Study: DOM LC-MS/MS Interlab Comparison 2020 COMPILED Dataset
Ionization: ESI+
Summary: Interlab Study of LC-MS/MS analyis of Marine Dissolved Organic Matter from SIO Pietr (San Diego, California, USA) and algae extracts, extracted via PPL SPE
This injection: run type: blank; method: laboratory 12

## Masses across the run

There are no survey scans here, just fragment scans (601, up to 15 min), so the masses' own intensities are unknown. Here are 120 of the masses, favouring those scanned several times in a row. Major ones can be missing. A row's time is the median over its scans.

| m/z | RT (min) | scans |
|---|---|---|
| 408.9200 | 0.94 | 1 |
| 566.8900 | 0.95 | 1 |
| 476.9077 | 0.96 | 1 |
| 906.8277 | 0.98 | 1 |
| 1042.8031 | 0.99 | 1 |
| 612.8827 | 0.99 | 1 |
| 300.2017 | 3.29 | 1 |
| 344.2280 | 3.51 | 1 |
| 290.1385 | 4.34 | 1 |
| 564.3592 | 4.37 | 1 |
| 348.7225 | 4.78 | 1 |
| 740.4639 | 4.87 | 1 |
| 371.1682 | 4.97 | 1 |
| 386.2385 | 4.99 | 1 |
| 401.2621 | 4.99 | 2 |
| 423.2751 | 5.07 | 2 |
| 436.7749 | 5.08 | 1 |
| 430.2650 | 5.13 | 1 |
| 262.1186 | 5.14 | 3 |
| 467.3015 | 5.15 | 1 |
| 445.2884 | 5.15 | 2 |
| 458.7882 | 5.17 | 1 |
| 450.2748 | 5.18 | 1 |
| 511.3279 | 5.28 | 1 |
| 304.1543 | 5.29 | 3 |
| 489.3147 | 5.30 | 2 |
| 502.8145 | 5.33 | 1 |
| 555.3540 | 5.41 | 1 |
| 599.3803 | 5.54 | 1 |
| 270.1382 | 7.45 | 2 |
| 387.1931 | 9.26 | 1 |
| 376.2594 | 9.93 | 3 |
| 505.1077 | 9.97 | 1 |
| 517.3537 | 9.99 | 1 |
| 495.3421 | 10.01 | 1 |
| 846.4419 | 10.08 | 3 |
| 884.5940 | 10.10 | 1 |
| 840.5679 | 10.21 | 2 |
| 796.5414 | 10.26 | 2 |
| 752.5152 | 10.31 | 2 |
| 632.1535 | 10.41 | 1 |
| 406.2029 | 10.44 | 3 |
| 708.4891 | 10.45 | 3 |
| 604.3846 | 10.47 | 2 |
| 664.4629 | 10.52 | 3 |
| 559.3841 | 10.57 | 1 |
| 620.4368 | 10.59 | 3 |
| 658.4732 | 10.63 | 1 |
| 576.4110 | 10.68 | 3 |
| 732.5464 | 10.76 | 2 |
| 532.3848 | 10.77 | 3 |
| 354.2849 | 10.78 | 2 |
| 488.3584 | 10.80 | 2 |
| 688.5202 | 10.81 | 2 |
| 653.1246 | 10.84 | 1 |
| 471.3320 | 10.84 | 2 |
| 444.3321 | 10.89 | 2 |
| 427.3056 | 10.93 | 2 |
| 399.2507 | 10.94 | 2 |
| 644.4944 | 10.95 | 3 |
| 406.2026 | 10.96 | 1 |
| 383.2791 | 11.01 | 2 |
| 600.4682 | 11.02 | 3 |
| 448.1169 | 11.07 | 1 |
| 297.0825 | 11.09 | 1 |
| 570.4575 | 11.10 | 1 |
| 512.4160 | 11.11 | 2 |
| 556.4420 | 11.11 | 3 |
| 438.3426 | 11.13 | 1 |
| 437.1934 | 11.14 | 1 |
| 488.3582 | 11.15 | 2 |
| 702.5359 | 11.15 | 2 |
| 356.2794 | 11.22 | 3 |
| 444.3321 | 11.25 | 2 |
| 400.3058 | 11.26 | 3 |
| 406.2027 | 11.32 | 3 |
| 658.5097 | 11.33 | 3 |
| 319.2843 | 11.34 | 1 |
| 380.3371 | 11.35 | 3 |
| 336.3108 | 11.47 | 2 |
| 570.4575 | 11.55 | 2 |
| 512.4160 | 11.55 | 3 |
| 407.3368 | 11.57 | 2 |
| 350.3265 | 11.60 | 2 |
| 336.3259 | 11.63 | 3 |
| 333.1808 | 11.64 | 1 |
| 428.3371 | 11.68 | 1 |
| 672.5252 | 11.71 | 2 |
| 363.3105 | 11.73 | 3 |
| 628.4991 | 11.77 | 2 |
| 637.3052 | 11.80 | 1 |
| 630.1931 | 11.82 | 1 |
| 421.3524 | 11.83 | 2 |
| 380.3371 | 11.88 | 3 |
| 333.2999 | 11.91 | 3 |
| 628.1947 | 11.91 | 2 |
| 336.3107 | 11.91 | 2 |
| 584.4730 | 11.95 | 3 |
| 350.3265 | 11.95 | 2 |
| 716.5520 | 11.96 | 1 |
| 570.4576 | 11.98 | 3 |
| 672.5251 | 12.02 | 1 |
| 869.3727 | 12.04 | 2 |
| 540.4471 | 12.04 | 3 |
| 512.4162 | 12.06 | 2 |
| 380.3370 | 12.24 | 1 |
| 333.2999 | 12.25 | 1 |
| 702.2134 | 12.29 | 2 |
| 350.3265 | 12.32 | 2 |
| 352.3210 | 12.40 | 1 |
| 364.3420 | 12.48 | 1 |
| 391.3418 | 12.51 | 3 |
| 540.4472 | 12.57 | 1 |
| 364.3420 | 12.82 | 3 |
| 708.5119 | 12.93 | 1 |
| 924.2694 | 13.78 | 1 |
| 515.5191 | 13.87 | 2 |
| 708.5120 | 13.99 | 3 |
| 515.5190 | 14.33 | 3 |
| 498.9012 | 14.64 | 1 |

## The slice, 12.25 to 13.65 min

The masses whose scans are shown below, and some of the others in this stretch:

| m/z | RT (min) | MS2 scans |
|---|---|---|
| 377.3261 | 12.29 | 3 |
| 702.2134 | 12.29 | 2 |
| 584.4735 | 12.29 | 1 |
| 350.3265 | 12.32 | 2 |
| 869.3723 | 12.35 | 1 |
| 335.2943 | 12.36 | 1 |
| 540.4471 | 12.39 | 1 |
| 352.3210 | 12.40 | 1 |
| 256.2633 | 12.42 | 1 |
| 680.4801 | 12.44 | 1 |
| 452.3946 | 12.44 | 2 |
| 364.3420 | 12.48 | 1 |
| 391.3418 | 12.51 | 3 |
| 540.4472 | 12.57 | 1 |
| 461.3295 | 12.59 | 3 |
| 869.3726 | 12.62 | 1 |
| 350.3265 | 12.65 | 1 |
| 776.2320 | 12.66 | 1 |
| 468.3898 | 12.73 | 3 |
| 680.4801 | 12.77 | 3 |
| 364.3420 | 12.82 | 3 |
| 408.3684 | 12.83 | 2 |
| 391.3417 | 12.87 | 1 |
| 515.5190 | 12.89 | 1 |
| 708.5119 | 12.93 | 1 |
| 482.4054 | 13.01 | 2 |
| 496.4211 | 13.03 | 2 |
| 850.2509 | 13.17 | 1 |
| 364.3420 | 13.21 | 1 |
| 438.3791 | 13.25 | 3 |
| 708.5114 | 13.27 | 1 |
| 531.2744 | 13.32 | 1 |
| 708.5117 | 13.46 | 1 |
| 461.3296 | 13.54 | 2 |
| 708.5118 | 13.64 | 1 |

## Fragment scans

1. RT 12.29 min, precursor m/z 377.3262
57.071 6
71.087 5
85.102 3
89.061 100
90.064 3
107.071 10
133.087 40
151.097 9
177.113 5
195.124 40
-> Tentatively 2-[2-[2-(2-tridecoxyethoxy)ethoxy]ethoxy]ethanol, CCCCCCCCCCCCCOCCOCCOCCOCCO or a related isomer (C21H44O5, [M+H]+). Estimated probability 0.61. Class: Organooxygen compounds.
Annotated peaks: 57.071 = C4H9+; 71.087 = C5H11+; 107.071 = C4H11O3+; 151.097 = C6H15O4+; 195.124 = C8H19O5+

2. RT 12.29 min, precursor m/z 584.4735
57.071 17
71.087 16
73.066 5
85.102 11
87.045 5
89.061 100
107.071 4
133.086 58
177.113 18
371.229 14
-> Tentatively CCCCCCCCCCCCCCOCCOCCOCCOCCOCCOCCOCCOCCO or a related isomer (C30H62O9, [M+NH4]+). Estimated probability 0.57. Class: Organooxygen compounds.
Annotated peaks: 57.071 = C4H9+; 71.087 = C5H11+; 73.066 = C4H9O+; 85.102 = C6H13+; 87.045 = C4H7O2+; 89.061 = C4H9O2+; 107.071 = C4H11O3+; 371.229 = C16H35O9+

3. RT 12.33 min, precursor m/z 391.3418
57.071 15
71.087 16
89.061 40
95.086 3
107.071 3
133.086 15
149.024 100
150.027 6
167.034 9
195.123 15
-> Best ion formula, uncertain: C22H47O5+. Estimated probability 0.72.
Annotated peaks: 57.071 = C4H9+; 71.087 = C5H11+; 195.123 = C8H19O5+

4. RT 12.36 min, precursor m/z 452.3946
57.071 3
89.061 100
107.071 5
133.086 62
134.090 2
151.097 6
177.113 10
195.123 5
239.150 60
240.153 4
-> Likely CCCCCCCCCCCCCCOCCOCCOCCOCCOCCO or a close isomer (C24H50O6, [M+NH4]+). Estimated probability 0.75. Class: Organooxygen compounds.
Annotated peaks: 107.071 = C4H11O3+; 151.097 = C6H15O4+; 195.123 = C8H19O5+

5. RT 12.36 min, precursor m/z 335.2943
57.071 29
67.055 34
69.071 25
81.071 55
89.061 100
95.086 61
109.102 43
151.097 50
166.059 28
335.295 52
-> Ion formula C22H39O2+; adduct and structure open. Estimated probability 1.00.
Annotated peaks: 57.071 = C4H9+; 67.055 = C5H7+; 69.071 = C5H9+; 81.071 = C6H9+; 95.086 = C7H11+; 109.102 = C8H13+; 335.295 = precursor

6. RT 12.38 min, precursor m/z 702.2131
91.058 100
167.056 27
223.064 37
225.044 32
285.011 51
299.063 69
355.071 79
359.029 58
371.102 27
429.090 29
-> Likely siloxane background ion. Estimated probability 0.95.

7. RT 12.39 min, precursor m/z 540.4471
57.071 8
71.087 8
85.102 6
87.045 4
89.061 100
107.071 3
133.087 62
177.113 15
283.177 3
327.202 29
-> Tentatively CCCCCCCCCCCCCCOCCOCCOCCOCCOCCOCCOCCO or a related isomer (C28H58O8, [M+NH4]+). Estimated probability 0.51. Class: Organooxygen compounds.
Chance of each structure for C28H58O8 [M+NH4]+: CCCCCCCCCCCCCCOCCOCCOCCOCCOCCOCCOCCO, p=36%; something else, p=64%
Annotated peaks: 57.071 = C4H9+; 71.087 = C5H11+; 85.102 = C6H13+

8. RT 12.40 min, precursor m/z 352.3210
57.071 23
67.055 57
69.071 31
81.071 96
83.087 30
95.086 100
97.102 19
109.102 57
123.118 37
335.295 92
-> A weak lead: FA 22:3, C22H38O2, [M+NH4]+. Estimated probability 0.52.
Annotated peaks: 57.071 = C4H9+; 67.055 = C5H7+; 69.071 = C5H9+; 81.071 = C6H9+; 83.087 = C6H11+; 95.086 = C7H11+; 97.102 = C7H13+; 109.102 = C8H13+; 123.118 = C9H15+

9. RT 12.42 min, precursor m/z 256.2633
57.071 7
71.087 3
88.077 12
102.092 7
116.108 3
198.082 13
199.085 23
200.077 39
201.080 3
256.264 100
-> Best ion formula, uncertain: C16H34NO+. This spectrum alone may not be enough to confirm it.

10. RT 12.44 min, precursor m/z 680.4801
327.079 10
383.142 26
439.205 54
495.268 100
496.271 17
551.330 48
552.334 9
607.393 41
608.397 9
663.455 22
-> [M+NH4]+ of C42H63O4P, probably Tris(2,4-di-tert-butylphenyl)phosphate, CC(C)(C)c1ccc(OP(=O)(Oc2ccc(C(C)(C)C)cc2C(C)(C)C)Oc2ccc(C(C)(C)C)cc2C(C)(C)C)c(C(C)(C)C)c1.

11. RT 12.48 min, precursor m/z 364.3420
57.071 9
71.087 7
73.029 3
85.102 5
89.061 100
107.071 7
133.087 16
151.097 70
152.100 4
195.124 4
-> Tentatively 2-[2-(2-tetradecoxyethoxy)ethoxy]ethanol, CCCCCCCCCCCCCCOCCOCCOCCO or a related isomer (C20H42O4, [M+NH4]+). Estimated probability 0.52. Class: Organooxygen compounds.
Chance of each structure for C20H42O4 [M+NH4]+: 2-[2-(2-tetradecoxyethoxy)ethoxy]ethanol, CCCCCCCCCCCCCCOCCOCCOCCO, p=35%; something else, p=65%
Annotated peaks: 57.071 = C4H9+; 71.087 = C5H11+; 85.102 = C6H13+; 107.071 = C4H11O3+; 151.097 = C6H15O4+

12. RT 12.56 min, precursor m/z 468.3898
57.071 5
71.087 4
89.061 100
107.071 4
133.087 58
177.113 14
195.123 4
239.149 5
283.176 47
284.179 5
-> C24H54NO7+; most likely C24H50O7 as [M+NH4]+. No structure assigned. Estimated probability 0.83. Class: Organooxygen compounds.
Chance of each structure for C24H50O7 [M+NH4]+: Hexaethylene glycol monododecyl ether, CCCCCCCCCCCCOCCOCCOCCOCCOCCOCCO, p=21%; CCCCCCCCCCC(C)OCCOCCOCCOCCOCCOCCO (in silico), p=5%; something else, p=74%
Annotated peaks: 57.071 = C4H9+; 71.087 = C5H11+; 195.123 = C8H19O5+; 283.176 = C12H27O7+

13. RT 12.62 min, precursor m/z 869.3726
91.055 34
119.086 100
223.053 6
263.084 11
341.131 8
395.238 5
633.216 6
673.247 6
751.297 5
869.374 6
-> C53H59O7P2+; most likely C53H58O7P2 as [M+H]+. No structure assigned. Estimated probability 0.79.
Chance of each structure for C53H58O7P2 [M+H]+: CC(C)(c1ccccc1)c1ccc(OP2OCC3(CO2)COP(=O)(Oc2ccc(C(C)(C)c4ccccc4)cc2C(C)(C)c2ccccc2)OC3)c(C(C)(C)c2ccccc2)c1 (in silico), p=15%; something else, p=85%
Annotated peaks: 91.055 = C7H7+; 119.086 = C9H11+; 223.053 = C11H12O3P+; 263.084 = C14H16O3P+; 341.131 = C20H22O3P+; 395.238 = C22H36O4P+; 869.374 = precursor

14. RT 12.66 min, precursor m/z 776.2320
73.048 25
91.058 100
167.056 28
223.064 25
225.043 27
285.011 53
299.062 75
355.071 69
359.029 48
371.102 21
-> Likely siloxane background ion. Estimated probability 0.95.

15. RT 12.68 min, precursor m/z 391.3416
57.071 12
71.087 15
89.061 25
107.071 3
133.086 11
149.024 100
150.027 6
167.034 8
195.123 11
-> Best ion formula, uncertain: C22H47O5+.

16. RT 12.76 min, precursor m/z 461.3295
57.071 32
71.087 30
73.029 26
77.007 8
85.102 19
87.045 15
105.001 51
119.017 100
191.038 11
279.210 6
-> C25H49O5S+; most likely C25H48O5S as [M+H]+. No structure assigned. Estimated probability 0.82.
Chance of each structure for C25H48O5S [M+H]+: CCCCCCCCCCCCCCCCCCOC(=O)CCS(=O)CCC(=O)OC (in silico), p=19%; something else, p=81%
Annotated peaks: 57.071 = C4H9+; 71.087 = C5H11+; 73.029 = C3H5O2+; 77.007 = C2H5OS+; 85.102 = C6H13+; 87.045 = C4H7O2+; 105.001 = C3H5O2S+; 119.017 = C4H7O2S+; 191.038 = C7H11O4S+

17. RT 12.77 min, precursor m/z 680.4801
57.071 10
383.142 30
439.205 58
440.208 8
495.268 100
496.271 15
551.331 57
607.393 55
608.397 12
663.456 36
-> [M+NH4]+ of C42H63O4P, probably Tris(2,4-di-tert-butylphenyl)phosphate, CC(C)(C)c1ccc(OP(=O)(Oc2ccc(C(C)(C)C)cc2C(C)(C)C)Oc2ccc(C(C)(C)C)cc2C(C)(C)C)c(C(C)(C)C)c1. Estimated probability 0.86. Class: Organic phosphoric acids and derivatives.
Chance of each structure for C42H63O4P [M+NH4]+: Tris(2,4-di-tert-butylphenyl)phosphate, CC(C)(C)c1ccc(OP(=O)(Oc2ccc(C(C)(C)C)cc2C(C)(C)C)Oc2ccc(C(C)(C)C)cc2C(C)(C)C)c(C(C)(C)C)c1, p=86%; something else, p=14%
Annotated peaks: 57.071 = C4H9+ (*C(C)(C)C); 495.268 = C30H40O4P+; 551.331 = C34H48O4P+; 607.393 = C38H56O4P+ (C4H11N lost)

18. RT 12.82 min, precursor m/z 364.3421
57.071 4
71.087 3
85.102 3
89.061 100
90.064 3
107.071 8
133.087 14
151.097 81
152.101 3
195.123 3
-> Tentatively 2-[2-(2-tetradecoxyethoxy)ethoxy]ethanol, CCCCCCCCCCCCCCOCCOCCOCCO or a related isomer (C20H42O4, [M+NH4]+). Estimated probability 0.53. Class: Organooxygen compounds.
Chance of each structure for C20H42O4 [M+NH4]+: 2-[2-(2-tetradecoxyethoxy)ethoxy]ethanol, CCCCCCCCCCCCCCOCCOCCOCCO, p=36%; something else, p=64%
Annotated peaks: 107.071 = C4H11O3+; 151.097 = C6H15O4+

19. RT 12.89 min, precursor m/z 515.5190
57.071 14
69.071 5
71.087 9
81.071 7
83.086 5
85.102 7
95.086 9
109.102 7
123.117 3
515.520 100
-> By mass alone: 123.117 C9H15+, 109.102 C8H13+, 95.086 C7H11+, 85.102 C6H13+, 83.086 C6H11+, 81.071 C6H9+, 71.087 C5H11+.

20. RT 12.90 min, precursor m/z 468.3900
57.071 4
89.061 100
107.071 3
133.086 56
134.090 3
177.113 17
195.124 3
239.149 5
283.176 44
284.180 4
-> C24H54NO7+; most likely C24H50O7 as [M+NH4]+. No structure assigned. Estimated probability 0.83. Class: Organooxygen compounds.
Chance of each structure for C24H50O7 [M+NH4]+: Hexaethylene glycol monododecyl ether, CCCCCCCCCCCCOCCOCCOCCOCCOCCOCCO, p=21%; CCCCCCCCCCC(C)OCCOCCOCCOCCOCCOCCO (in silico), p=5%; something else, p=74%
Annotated peaks: 283.176 = C12H27O7+

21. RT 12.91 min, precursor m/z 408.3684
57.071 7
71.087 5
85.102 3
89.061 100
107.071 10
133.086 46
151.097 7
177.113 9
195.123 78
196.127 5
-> C22H50NO5+; most likely C22H46O5 as [M+NH4]+. No structure assigned. Estimated probability 0.93. Class: Organooxygen compounds.
Chance of each structure for C22H46O5 [M+NH4]+: 2-[2-[2-(2-tetradecoxyethoxy)ethoxy]ethoxy]ethanol, CCCCCCCCCCCCCCOCCOCCOCCOCCO, p=55%; something else, p=45%
Annotated peaks: 57.071 = C4H9+; 71.087 = C5H11+; 107.071 = C4H11O3+; 151.097 = C6H15O4+; 195.123 = C8H19O5+

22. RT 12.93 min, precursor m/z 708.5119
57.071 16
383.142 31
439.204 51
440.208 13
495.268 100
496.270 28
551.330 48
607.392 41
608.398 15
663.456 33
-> Unknown.

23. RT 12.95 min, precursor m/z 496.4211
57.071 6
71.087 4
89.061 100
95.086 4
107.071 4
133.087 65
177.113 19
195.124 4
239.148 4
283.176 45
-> C26H58NO7+; most likely C26H54O7 as [M+NH4]+. No structure assigned. Estimated probability 0.89.
Annotated peaks: 57.071 = C4H9+; 95.086 = C7H11+; 195.124 = C8H19O5+; 283.176 = C12H27O7+

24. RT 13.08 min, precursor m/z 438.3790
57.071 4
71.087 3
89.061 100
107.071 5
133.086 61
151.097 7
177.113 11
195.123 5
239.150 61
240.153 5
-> C23H52NO6+; most likely C23H48O6 as [M+NH4]+. No structure assigned. Estimated probability 0.89. Class: Organooxygen compounds.
Chance of each structure for C23H48O6 [M+NH4]+: 2-[2-[2-[2-(2-tridecoxyethoxy)ethoxy]ethoxy]ethoxy]ethanol, CCCCCCCCCCCCCOCCOCCOCCOCCOCCO, p=20%; CCCCCCCCCCCC(C)OCCOCCOCCOCCOCCO (in silico), p=11%; something else, p=69%
Annotated peaks: 107.071 = C4H11O3+; 151.097 = C6H15O4+; 195.123 = C8H19O5+

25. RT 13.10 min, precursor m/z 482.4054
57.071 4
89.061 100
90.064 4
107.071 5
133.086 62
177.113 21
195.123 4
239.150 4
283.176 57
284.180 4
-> C25H56NO7+; most likely C25H52O7 as [M+NH4]+. No structure assigned. Estimated probability 0.88. Class: Organooxygen compounds.
Chance of each structure for C25H52O7 [M+NH4]+: CCCCCCCCCCCCCOCCOCCOCCOCCOCCOCCO, p=18%; CCCCCCCCCCCC(C)OCCOCCOCCOCCOCCOCCO (in silico), p=8%; something else, p=74%
Annotated peaks: 107.071 = C4H11O3+; 195.123 = C8H19O5+; 239.150 = C10H23O6+

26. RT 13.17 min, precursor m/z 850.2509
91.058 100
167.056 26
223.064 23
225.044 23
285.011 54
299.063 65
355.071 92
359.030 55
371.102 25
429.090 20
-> Likely siloxane background ion. Estimated probability 0.95.

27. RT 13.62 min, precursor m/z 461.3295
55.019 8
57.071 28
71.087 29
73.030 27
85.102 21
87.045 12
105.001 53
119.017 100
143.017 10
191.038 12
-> C25H49O5S+; most likely C25H48O5S as [M+H]+. No structure assigned. Estimated probability 0.81.
Chance of each structure for C25H48O5S [M+H]+: CCCCCCCCCCCCCCCCCCOC(=O)CCS(=O)CCC(=O)OC (in silico), p=19%; something else, p=81%
Annotated peaks: 55.019 = C3H3O+; 57.071 = C4H9+; 71.087 = C5H11+; 73.030 = C3H5O2+; 85.102 = C6H13+; 87.045 = C4H7O2+; 105.001 = C3H5O2S+; 119.017 = C4H7O2S+; 143.017 = C6H7O2S+; 191.038 = C7H11O4S+

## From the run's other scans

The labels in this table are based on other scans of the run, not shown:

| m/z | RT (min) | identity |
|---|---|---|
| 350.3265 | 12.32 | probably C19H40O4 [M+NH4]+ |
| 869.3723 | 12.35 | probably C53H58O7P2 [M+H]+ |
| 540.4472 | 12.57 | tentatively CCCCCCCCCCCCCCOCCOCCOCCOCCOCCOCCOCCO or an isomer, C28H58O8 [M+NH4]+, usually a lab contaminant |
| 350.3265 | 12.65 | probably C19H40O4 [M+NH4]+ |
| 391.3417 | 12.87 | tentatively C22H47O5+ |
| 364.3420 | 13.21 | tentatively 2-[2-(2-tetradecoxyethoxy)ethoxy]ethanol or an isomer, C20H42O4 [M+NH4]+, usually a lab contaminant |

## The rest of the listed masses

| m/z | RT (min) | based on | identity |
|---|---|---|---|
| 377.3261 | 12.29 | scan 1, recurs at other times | tentatively 2-[2-[2-(2-tridecoxyethoxy)ethoxy]ethoxy]ethanol or an isomer, C21H44O5 [M+H]+, usually a lab contaminant (perhaps background, or a peak's tail) |
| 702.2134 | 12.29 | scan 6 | probably a siloxane background ion |
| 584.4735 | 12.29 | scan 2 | tentatively CCCCCCCCCCCCCCOCCOCCOCCOCCOCCOCCOCCOCCO or an isomer, C30H62O9 [M+NH4]+, usually a lab contaminant |
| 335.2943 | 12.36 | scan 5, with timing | probably [M+H]+ of the molecule that gives 352.3210 (tentatively FA 22:3) |
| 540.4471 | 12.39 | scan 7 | tentatively CCCCCCCCCCCCCCOCCOCCOCCOCCOCCOCCOCCO or an isomer, C28H58O8 [M+NH4]+, usually a lab contaminant |
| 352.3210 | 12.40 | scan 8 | tentatively FA 22:3, C22H38O2 [M+NH4]+ |
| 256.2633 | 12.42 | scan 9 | tentatively C16H34NO+ |
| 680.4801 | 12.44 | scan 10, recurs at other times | likely Tris(2,4-di-tert-butylphenyl)phosphate, C42H63O4P [M+NH4]+, usually a lab contaminant (perhaps background, or a peak's tail) |
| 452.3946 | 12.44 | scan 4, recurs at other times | likely CCCCCCCCCCCCCCOCCOCCOCCOCCOCCO or an isomer, C24H50O6 [M+NH4]+, usually a lab contaminant (perhaps background, or a peak's tail) |
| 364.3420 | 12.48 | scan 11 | tentatively 2-[2-(2-tetradecoxyethoxy)ethoxy]ethanol or an isomer, C20H42O4 [M+NH4]+, usually a lab contaminant |
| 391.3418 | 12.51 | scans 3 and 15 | tentatively C22H47O5+ |
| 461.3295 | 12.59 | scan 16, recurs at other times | probably C25H48O5S [M+H]+ (perhaps background, or a peak's tail) |
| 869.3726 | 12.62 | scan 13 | probably C53H58O7P2 [M+H]+ |
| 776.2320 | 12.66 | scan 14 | probably a siloxane background ion |
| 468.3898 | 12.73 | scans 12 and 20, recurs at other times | probably C24H50O7 [M+NH4]+ (perhaps background, or a peak's tail) |
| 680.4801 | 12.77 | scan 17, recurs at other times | likely Tris(2,4-di-tert-butylphenyl)phosphate, C42H63O4P [M+NH4]+, usually a lab contaminant (perhaps background, or a peak's tail) |
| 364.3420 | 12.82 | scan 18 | tentatively 2-[2-(2-tetradecoxyethoxy)ethoxy]ethanol or an isomer, C20H42O4 [M+NH4]+, usually a lab contaminant |
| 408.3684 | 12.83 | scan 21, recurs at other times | probably C22H46O5 [M+NH4]+ (perhaps background, or a peak's tail) |
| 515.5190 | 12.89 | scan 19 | unknown |
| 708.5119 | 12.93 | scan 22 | unknown |
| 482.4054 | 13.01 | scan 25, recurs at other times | probably C25H52O7 [M+NH4]+ (perhaps background, or a peak's tail) |
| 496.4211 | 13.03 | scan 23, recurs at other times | probably C26H54O7 [M+NH4]+ (perhaps background, or a peak's tail) |
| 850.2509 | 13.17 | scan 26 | probably a siloxane background ion |
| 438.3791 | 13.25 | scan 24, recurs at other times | probably C23H48O6 [M+NH4]+ (perhaps background, or a peak's tail) |
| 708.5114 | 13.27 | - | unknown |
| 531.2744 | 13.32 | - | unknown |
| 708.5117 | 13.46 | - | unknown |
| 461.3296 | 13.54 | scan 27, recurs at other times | probably C25H48O5S [M+H]+ (perhaps background, or a peak's tail) |
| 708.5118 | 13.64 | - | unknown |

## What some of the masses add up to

- At 12.40 min, 2 masses probably come from one molecule, tentatively FA 22:3 (C22H38O2): 352.3210 [M+NH4]+ and 335.2943 [M+H]+.